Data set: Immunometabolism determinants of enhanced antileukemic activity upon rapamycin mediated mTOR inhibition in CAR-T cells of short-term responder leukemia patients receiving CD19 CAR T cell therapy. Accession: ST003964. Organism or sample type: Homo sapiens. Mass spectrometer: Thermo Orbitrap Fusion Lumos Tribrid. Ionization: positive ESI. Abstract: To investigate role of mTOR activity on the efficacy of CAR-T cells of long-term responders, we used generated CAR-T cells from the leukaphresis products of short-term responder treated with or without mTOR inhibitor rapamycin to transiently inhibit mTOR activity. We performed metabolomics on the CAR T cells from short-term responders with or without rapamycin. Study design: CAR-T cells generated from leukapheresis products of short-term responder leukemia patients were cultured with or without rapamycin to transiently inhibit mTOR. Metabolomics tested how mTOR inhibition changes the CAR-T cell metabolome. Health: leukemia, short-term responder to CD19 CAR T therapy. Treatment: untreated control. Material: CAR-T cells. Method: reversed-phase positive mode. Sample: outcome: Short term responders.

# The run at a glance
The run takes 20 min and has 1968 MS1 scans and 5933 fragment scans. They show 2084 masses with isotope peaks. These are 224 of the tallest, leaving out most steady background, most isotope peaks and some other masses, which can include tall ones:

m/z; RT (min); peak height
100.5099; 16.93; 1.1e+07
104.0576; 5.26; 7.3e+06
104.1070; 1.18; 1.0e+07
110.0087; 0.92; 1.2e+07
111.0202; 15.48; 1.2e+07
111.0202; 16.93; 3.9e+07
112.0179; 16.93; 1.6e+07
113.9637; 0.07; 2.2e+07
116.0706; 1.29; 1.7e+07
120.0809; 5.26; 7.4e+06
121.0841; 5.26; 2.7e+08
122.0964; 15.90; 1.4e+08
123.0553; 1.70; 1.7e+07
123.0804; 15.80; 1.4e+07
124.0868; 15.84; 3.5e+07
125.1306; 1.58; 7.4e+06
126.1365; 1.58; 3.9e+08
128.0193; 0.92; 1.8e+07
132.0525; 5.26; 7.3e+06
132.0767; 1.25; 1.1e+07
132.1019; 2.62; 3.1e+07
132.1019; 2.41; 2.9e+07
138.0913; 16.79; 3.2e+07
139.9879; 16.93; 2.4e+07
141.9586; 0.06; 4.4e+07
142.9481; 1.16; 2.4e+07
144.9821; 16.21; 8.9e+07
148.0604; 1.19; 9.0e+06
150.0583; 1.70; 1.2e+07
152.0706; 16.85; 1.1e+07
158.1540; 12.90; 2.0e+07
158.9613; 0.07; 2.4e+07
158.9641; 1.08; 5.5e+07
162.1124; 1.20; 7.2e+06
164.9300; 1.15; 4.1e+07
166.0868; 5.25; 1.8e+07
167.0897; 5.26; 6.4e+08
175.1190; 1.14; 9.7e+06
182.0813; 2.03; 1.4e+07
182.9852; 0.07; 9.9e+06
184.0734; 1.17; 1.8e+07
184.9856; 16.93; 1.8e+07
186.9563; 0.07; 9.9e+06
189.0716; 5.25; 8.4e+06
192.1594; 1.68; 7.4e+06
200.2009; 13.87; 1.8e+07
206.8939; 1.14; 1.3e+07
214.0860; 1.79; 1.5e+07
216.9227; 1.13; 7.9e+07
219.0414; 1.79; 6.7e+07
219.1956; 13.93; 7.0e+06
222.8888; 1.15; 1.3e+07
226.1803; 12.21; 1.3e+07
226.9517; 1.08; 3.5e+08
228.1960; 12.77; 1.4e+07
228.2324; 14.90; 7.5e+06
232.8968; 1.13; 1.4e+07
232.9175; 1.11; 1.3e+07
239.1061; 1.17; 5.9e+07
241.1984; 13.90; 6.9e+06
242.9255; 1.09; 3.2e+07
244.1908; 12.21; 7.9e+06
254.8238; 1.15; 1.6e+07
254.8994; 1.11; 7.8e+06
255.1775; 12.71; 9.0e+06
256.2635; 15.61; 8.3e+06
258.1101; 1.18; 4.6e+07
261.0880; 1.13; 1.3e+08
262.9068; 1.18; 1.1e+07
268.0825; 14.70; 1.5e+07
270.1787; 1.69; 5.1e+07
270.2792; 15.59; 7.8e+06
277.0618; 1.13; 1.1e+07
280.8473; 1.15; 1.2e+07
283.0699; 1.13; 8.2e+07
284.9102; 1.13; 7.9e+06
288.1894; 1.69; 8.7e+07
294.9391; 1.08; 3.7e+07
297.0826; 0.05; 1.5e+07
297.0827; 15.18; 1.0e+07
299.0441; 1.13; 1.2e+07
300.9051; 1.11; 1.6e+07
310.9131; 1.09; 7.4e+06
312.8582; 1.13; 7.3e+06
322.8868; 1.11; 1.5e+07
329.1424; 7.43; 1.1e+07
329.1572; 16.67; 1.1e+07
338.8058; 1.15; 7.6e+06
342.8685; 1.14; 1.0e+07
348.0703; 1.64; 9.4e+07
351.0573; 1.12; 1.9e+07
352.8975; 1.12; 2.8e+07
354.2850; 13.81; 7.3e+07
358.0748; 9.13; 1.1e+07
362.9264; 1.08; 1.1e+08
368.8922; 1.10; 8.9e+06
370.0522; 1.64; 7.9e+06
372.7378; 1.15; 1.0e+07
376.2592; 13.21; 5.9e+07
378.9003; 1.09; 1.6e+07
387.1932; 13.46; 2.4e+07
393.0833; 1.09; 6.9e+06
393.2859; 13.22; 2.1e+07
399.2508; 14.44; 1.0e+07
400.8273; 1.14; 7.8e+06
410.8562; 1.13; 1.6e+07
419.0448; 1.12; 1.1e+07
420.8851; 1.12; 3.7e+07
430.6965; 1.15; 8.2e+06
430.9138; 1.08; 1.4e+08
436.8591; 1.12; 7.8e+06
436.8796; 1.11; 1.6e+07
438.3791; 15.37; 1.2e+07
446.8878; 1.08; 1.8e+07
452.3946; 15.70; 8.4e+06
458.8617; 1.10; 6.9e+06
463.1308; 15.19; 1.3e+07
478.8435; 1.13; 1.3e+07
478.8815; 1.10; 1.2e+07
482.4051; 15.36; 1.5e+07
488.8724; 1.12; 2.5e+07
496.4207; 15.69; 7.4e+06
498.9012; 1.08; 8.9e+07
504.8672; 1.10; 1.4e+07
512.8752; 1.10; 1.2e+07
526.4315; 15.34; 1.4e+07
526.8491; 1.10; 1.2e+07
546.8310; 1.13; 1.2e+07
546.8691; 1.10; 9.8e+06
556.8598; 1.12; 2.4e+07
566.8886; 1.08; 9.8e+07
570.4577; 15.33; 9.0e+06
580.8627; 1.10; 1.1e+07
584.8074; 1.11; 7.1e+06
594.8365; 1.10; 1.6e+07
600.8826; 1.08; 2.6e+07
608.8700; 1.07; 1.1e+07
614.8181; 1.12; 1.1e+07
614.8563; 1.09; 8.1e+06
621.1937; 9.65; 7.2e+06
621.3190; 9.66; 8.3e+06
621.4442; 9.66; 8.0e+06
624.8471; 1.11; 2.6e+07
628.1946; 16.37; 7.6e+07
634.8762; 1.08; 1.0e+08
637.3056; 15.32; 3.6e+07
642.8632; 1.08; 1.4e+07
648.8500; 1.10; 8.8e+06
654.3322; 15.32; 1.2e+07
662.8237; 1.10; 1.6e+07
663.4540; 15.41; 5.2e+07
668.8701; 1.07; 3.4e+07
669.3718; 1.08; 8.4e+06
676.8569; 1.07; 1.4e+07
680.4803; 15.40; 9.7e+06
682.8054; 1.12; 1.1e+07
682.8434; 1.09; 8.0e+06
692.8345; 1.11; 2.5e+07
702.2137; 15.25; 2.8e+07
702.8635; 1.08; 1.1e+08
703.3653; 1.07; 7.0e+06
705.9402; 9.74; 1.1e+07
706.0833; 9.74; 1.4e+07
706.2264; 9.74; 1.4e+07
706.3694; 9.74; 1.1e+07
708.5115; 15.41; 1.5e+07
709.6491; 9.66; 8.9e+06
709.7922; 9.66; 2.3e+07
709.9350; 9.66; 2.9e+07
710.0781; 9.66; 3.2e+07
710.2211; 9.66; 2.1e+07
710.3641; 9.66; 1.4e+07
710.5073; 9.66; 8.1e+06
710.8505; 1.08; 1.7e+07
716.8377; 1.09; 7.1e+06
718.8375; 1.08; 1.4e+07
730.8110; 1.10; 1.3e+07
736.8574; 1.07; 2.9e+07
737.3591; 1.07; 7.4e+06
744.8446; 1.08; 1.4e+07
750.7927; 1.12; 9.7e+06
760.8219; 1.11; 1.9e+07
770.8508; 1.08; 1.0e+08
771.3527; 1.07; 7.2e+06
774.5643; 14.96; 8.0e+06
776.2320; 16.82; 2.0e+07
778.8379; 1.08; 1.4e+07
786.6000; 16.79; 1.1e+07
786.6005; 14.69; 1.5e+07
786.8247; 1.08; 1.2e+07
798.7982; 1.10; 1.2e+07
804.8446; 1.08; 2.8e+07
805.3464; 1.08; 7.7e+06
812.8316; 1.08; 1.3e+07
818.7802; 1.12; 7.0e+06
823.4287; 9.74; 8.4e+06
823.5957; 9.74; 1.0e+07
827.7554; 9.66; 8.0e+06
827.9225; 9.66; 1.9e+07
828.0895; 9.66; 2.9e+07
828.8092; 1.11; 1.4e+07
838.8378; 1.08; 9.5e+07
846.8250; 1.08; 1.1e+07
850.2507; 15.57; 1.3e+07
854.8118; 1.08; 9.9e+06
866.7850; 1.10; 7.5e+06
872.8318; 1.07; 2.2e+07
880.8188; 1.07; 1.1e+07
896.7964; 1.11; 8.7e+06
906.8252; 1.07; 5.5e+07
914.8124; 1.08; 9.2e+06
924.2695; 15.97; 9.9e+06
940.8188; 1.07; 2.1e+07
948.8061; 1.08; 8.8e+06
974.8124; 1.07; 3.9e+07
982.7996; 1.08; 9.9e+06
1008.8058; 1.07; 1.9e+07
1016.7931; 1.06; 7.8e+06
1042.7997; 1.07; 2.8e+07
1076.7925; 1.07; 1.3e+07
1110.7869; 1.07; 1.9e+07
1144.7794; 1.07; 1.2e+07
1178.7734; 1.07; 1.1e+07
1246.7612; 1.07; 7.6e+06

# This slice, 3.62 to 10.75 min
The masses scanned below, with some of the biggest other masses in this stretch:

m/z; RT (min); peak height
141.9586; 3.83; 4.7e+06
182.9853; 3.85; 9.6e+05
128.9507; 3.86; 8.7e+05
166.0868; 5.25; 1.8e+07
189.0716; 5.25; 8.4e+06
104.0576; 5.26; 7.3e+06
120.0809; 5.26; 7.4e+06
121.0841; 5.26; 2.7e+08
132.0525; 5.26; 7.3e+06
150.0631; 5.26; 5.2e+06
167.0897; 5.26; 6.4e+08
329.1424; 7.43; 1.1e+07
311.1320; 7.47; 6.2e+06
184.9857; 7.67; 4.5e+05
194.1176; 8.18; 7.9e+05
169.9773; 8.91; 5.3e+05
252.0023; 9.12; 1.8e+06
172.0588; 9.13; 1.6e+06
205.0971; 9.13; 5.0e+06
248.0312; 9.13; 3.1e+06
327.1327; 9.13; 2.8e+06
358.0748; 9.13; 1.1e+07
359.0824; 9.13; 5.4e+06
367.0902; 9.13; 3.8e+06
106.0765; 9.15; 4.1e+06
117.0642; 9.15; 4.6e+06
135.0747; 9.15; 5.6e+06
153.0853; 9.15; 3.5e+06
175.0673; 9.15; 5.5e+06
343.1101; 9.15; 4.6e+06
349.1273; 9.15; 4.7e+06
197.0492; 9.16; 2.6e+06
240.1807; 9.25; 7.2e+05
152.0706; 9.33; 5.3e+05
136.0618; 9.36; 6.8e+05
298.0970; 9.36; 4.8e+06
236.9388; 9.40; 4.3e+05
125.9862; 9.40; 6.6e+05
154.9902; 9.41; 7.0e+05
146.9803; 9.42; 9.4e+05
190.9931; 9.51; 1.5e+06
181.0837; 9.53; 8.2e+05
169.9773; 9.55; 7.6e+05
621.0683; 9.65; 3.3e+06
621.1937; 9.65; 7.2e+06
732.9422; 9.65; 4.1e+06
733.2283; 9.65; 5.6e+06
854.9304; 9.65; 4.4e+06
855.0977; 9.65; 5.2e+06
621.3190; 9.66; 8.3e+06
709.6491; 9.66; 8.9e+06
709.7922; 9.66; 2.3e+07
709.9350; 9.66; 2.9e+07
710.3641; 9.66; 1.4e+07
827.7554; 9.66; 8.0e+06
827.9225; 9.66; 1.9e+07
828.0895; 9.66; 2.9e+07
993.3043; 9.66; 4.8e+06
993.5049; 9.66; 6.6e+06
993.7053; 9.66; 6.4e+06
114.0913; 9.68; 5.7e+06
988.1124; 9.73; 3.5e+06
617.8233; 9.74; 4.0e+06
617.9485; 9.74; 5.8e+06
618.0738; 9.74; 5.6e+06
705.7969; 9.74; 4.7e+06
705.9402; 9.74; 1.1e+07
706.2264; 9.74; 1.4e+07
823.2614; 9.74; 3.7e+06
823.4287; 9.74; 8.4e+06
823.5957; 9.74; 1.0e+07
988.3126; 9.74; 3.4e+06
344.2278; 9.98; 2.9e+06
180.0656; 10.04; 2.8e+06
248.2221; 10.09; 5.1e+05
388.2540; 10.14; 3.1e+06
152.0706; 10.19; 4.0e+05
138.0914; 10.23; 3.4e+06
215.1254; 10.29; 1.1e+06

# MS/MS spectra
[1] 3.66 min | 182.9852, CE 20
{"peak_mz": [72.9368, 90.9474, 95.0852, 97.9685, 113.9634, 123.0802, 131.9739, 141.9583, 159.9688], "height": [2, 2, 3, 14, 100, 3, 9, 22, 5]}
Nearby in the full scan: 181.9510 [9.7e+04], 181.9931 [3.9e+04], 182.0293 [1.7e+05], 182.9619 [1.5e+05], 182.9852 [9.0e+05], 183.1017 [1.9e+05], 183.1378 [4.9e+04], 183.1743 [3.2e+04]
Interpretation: Reads as inorganic or metal-containing ion. (p = 0.80)

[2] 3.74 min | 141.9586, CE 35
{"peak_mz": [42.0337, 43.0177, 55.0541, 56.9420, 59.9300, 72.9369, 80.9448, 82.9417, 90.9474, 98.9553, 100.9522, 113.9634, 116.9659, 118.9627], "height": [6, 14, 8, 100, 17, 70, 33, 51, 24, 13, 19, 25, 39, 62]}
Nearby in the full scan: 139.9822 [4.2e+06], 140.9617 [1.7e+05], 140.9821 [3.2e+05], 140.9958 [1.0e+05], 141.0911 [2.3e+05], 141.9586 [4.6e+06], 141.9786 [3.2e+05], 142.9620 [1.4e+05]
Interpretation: Reads as inorganic or metal-containing ion. (p = 0.80)

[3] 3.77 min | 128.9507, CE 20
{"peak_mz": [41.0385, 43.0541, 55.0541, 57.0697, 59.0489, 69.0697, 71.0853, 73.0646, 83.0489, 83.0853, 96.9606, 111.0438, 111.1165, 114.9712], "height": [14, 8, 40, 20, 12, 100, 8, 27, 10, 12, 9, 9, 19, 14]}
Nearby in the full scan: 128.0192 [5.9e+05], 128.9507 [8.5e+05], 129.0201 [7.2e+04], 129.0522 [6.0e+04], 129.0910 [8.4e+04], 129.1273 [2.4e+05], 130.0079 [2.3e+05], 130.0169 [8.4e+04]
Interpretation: Not annotated.

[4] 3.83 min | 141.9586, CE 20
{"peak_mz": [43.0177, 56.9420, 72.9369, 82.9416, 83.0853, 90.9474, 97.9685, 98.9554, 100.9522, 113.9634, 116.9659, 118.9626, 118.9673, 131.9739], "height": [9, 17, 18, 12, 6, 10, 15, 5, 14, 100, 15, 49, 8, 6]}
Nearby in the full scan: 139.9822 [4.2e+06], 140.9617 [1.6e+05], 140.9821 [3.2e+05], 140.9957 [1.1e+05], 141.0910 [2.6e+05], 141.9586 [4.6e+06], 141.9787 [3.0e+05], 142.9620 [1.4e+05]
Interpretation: Reads as inorganic or metal-containing ion. (p = 0.80)

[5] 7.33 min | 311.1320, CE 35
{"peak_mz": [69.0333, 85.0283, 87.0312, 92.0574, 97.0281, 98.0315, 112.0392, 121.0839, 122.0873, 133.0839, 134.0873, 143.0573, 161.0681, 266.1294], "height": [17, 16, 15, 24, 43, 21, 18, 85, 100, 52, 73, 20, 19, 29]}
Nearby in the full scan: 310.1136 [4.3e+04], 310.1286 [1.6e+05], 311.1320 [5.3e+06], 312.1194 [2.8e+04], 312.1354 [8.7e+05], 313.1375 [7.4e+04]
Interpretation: Low-mass fragments fit 112.0392 C5H6NO2+, 97.0281 C5H5O2+, 85.0283 C4H5O2+, 69.0333 C4H5O+.

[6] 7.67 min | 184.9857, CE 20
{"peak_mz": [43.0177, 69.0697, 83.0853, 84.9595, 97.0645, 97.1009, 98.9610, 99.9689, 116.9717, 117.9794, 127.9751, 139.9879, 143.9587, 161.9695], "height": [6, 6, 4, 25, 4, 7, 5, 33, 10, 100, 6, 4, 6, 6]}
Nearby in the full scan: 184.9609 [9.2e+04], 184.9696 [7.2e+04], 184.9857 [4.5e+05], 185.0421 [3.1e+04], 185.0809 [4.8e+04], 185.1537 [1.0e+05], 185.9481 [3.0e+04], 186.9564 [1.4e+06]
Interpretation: Reads as inorganic or metal-containing ion. This scan alone may not settle the call. (p = 0.78)

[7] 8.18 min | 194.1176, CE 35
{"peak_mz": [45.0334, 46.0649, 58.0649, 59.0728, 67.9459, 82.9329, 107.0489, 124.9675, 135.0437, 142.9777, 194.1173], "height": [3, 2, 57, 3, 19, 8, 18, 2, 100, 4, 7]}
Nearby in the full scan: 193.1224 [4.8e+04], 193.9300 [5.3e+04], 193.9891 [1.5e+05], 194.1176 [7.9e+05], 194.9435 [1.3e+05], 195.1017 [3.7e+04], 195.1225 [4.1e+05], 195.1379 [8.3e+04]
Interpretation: Mass differences fit C3H9N to 135.0437. Low-mass fragments fit 107.0489 C7H7O+, 58.0649 C3H8N+.

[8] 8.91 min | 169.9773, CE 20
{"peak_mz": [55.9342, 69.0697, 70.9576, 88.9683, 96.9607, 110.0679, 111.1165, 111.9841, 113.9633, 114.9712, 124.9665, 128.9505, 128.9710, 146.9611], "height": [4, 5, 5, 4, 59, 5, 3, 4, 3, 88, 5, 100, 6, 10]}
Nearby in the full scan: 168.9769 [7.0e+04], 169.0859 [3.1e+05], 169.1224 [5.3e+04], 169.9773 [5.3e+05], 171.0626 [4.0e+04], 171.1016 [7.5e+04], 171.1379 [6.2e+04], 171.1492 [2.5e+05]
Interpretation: Reads as inorganic or metal-containing ion. (p = 0.80)

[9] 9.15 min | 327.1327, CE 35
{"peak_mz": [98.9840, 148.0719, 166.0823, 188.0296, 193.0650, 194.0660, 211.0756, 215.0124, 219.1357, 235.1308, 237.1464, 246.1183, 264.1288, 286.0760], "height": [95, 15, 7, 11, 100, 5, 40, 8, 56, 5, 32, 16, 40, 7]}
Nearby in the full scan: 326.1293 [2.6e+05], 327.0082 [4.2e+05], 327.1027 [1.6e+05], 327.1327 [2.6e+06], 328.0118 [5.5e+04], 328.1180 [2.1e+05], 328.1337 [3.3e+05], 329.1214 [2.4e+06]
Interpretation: Probably not a sample metabolite as such: calcium adduct ion, CaC18H25NS+. (p = 0.50)

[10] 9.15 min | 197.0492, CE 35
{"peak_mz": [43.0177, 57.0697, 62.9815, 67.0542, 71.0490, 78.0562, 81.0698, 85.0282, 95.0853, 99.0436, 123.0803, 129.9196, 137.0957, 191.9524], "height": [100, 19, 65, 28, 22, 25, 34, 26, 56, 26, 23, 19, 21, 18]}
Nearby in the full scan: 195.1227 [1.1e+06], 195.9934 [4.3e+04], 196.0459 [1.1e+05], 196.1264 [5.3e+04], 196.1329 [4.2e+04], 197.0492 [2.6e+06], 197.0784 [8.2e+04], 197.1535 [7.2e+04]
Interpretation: Low-mass fragments fit 123.0803 C8H11O+, 81.0698 C6H9+, 71.0490 C4H7O+, 67.0542 C5H7+, 57.0697 C4H9+, 43.0177 C2H3O+.

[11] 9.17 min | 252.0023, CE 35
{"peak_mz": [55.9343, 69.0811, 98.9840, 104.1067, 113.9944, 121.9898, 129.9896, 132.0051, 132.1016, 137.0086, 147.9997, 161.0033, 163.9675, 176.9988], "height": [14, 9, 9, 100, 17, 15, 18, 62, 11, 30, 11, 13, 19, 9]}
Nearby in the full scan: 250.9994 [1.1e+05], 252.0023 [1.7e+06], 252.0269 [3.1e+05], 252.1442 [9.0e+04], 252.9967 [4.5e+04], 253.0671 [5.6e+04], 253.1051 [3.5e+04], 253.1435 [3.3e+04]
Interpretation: Not annotated.

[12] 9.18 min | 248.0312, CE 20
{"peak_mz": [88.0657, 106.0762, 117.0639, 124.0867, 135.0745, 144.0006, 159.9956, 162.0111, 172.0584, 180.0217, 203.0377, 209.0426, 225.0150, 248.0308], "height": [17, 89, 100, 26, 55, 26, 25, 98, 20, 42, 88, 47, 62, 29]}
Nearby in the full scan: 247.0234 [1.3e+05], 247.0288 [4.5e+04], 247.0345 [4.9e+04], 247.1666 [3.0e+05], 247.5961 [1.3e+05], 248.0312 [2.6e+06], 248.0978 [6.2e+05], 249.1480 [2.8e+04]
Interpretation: Not annotated.

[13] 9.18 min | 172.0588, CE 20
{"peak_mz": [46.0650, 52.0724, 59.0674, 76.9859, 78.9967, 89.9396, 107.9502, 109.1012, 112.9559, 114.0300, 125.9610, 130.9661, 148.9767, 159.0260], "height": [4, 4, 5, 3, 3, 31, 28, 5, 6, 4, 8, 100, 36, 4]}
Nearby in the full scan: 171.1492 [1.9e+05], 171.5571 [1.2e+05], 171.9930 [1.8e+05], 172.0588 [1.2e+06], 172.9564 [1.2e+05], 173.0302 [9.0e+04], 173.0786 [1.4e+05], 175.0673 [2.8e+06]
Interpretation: Reads as inorganic or metal-containing ion. (p = 0.80)

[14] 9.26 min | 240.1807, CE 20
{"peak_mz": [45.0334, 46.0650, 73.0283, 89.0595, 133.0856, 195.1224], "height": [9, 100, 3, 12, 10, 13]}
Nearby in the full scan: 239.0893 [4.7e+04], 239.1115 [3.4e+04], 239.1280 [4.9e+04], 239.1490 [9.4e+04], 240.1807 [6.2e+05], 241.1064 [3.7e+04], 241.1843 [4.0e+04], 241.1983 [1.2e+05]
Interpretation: Tentative composition C10H26NO5+. This spectrum alone may not be enough to confirm it. (p = 0.82).
Peaks:
195.1224 C8H19O5+ (C2H7N lost)
89.0595 C4H9O2+
45.0334 C2H5O+

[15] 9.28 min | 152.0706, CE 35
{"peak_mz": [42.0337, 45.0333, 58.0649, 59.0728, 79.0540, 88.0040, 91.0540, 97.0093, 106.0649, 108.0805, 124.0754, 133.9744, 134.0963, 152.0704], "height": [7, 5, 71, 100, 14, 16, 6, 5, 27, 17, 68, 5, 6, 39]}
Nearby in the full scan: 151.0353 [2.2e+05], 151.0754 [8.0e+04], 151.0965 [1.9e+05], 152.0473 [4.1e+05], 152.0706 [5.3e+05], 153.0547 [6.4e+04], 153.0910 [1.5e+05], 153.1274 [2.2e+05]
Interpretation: Tentative composition C8H10NO2+.

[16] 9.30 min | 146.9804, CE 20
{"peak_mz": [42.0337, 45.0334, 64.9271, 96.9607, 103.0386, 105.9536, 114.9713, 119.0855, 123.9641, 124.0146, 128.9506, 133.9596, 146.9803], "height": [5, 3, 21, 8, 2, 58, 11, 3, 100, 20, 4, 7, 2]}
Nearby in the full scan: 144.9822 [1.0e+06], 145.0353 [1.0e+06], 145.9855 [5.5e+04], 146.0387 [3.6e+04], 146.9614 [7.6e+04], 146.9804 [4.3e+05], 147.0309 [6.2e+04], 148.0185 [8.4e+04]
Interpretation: Reads as inorganic or metal-containing ion. (p = 0.80)

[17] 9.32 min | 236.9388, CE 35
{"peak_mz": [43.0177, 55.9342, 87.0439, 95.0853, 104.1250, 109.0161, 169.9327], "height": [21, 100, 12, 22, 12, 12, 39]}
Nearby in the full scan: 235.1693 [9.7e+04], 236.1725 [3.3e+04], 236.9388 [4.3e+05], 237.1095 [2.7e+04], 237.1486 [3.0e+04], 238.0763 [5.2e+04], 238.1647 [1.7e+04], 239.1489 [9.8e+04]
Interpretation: Reads as inorganic or metal-containing ion. (p = 0.80)

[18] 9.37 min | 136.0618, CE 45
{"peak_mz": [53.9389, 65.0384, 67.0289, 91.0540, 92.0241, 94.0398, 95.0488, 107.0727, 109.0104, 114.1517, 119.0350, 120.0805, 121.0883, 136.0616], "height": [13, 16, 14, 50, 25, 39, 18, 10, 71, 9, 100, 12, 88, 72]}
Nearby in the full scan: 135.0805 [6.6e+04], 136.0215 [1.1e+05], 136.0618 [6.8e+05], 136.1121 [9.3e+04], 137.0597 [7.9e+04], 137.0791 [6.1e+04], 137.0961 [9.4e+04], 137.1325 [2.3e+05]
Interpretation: The ion is C5H6N5+. This scan alone may not settle the call.

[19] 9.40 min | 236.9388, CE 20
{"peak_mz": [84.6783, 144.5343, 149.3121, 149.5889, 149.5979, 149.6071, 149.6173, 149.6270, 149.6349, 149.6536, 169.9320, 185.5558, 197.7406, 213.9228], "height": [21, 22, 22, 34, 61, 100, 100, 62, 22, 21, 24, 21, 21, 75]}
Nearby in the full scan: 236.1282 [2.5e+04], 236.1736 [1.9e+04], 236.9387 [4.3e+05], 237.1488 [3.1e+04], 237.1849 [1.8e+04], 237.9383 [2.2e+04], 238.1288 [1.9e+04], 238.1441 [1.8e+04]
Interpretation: Reads as inorganic or metal-containing ion. This scan alone may not settle the call. (p = 0.78)

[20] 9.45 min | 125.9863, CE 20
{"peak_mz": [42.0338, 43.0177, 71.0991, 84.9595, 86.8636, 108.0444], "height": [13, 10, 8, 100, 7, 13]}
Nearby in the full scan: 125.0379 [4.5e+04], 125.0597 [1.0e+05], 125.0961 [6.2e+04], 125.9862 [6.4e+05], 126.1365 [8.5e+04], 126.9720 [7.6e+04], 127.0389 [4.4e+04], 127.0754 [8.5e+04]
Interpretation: Reads as inorganic or metal-containing ion. (p = 0.80)

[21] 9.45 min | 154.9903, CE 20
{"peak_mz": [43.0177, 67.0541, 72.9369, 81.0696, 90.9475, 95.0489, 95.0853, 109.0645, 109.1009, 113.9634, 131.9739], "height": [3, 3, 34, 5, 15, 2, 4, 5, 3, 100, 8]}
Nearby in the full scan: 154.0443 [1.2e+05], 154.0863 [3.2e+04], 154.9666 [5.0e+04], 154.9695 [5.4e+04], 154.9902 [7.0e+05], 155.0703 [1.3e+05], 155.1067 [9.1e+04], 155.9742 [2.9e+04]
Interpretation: Reads as inorganic or metal-containing ion. (p = 0.80)

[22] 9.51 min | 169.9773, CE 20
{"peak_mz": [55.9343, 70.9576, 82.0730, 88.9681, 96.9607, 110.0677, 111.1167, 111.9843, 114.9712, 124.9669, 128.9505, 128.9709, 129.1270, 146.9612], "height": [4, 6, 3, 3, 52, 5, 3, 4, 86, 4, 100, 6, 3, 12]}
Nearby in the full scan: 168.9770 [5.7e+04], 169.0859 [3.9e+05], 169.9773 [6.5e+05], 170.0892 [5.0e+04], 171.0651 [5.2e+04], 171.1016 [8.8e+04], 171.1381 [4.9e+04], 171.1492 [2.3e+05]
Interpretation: Reads as inorganic or metal-containing ion. (p = 0.80)

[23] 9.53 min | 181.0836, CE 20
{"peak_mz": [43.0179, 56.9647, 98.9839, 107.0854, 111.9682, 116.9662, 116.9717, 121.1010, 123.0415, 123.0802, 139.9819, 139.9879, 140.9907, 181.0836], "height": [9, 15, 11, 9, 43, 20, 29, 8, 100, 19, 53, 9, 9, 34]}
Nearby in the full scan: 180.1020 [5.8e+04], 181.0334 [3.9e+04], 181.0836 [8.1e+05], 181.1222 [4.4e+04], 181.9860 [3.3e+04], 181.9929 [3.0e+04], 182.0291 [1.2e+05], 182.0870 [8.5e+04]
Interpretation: Tentative composition C8H14NaO3+. This spectrum alone may not be enough to confirm it.

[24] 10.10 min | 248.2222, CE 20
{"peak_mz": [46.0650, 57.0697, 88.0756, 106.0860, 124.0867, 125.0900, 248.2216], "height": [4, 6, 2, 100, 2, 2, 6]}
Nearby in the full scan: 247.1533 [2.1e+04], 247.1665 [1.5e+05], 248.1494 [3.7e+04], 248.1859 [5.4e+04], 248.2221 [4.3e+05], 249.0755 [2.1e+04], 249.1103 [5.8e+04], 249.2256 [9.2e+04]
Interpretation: Likely formula C13H29NO3 ([M+H]+, ion C13H30NO3+). (p = 0.81). Class: Organonitrogen compounds.
Peaks:
248.2216 C13H30NO3+ precursor
106.0860 C4H12NO2+ (C9H18O lost)
57.0697 C4H9+ (C9H21NO3 lost)
46.0650 C2H8N+

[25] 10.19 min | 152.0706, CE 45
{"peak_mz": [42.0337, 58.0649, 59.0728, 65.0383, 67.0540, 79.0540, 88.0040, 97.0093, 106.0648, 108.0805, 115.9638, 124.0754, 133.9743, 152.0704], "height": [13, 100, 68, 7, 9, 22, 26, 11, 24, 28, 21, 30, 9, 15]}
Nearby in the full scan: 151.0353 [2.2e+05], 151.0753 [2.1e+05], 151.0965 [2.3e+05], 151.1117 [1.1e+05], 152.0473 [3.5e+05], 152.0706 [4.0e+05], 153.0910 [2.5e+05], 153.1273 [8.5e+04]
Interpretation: Tentative composition C8H10NO2+.

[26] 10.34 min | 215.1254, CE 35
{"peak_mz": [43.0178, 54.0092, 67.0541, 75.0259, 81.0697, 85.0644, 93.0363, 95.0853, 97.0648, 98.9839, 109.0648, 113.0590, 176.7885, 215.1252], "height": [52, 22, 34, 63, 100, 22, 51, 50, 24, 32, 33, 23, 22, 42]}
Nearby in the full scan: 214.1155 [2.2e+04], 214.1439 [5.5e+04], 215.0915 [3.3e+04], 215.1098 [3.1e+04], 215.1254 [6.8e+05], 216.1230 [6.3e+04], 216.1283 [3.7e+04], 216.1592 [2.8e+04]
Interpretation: Low-mass fragments fit 85.0644 C5H9O+.

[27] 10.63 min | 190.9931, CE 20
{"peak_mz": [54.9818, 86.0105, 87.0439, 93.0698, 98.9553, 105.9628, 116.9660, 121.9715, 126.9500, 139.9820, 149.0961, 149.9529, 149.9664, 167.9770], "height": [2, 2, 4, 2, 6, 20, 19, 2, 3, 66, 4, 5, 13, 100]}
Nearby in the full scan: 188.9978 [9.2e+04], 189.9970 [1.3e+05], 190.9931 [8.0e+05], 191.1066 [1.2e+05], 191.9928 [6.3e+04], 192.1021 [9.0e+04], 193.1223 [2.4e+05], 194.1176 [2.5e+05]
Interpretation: Reads as inorganic or metal-containing ion. (p = 0.80)

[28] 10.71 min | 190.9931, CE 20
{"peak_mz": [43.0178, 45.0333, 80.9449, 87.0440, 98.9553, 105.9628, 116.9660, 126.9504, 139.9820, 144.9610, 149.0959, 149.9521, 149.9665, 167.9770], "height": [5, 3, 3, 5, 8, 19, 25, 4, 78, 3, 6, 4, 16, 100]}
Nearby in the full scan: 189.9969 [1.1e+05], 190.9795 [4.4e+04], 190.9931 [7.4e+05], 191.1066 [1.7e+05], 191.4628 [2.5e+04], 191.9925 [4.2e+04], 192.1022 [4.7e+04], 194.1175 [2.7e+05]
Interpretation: Reads as inorganic or metal-containing ion. (p = 0.80)

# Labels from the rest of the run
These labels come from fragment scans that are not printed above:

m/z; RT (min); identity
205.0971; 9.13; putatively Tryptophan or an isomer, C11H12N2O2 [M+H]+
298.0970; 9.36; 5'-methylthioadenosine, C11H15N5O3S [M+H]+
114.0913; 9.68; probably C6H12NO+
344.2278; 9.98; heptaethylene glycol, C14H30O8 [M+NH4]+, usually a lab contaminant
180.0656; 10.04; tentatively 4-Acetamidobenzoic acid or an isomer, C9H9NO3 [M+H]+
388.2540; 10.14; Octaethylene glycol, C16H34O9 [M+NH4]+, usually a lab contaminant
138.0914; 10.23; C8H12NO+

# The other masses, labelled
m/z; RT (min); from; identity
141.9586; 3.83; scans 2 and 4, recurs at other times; probably an inorganic or metal-containing ion (perhaps background, or a peak's tail)
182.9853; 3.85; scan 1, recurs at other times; probably an inorganic or metal-containing ion (perhaps background, or a peak's tail)
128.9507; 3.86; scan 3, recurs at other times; no label (perhaps background, or a peak's tail)
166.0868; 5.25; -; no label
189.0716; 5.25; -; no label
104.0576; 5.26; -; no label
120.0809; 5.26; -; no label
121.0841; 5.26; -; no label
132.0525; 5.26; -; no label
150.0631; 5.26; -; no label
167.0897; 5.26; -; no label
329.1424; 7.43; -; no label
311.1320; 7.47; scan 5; no label
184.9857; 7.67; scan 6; probably an inorganic or metal-containing ion
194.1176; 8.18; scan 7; no label
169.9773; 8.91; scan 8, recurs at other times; probably an inorganic or metal-containing ion (perhaps background, or a peak's tail)
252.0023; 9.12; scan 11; no label
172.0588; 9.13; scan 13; probably an inorganic or metal-containing ion
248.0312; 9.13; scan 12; no label
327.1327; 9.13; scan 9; probably a calcium adduct ion
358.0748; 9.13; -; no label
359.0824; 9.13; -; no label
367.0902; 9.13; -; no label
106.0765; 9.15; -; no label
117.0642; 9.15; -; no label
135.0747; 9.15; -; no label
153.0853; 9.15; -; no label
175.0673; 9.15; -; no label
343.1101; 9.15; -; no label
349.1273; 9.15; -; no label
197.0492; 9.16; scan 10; no label
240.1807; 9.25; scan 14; tentatively C10H26NO5+
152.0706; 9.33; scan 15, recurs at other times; tentatively C8H10NO2+ (perhaps background, or a peak's tail)
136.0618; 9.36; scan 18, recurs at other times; probably C5H6N5+ (perhaps background, or a peak's tail)
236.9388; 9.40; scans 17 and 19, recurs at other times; probably an inorganic or metal-containing ion (perhaps background, or a peak's tail)
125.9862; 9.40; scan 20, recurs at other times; probably an inorganic or metal-containing ion (perhaps background, or a peak's tail)
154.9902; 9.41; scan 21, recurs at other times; probably an inorganic or metal-containing ion (perhaps background, or a peak's tail)
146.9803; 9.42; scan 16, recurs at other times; probably an inorganic or metal-containing ion (perhaps background, or a peak's tail)
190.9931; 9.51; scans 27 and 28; probably an inorganic or metal-containing ion
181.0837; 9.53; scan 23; tentatively C8H14NaO3+
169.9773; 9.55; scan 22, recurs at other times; probably an inorganic or metal-containing ion (perhaps background, or a peak's tail)
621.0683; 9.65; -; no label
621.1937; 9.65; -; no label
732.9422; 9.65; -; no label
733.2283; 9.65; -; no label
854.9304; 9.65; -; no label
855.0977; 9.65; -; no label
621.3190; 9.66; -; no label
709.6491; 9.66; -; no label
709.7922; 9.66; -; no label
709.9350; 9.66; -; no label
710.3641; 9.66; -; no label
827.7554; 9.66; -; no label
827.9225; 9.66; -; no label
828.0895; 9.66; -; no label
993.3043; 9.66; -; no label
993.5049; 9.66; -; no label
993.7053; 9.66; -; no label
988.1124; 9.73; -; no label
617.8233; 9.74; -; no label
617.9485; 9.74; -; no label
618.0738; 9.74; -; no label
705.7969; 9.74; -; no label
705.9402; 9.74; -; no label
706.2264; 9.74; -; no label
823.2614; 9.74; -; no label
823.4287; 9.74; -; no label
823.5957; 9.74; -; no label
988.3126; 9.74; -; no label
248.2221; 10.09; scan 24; probably C13H29NO3 [M+H]+
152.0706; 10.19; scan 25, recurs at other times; tentatively C8H10NO2+ (perhaps background, or a peak's tail)
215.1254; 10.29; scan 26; no label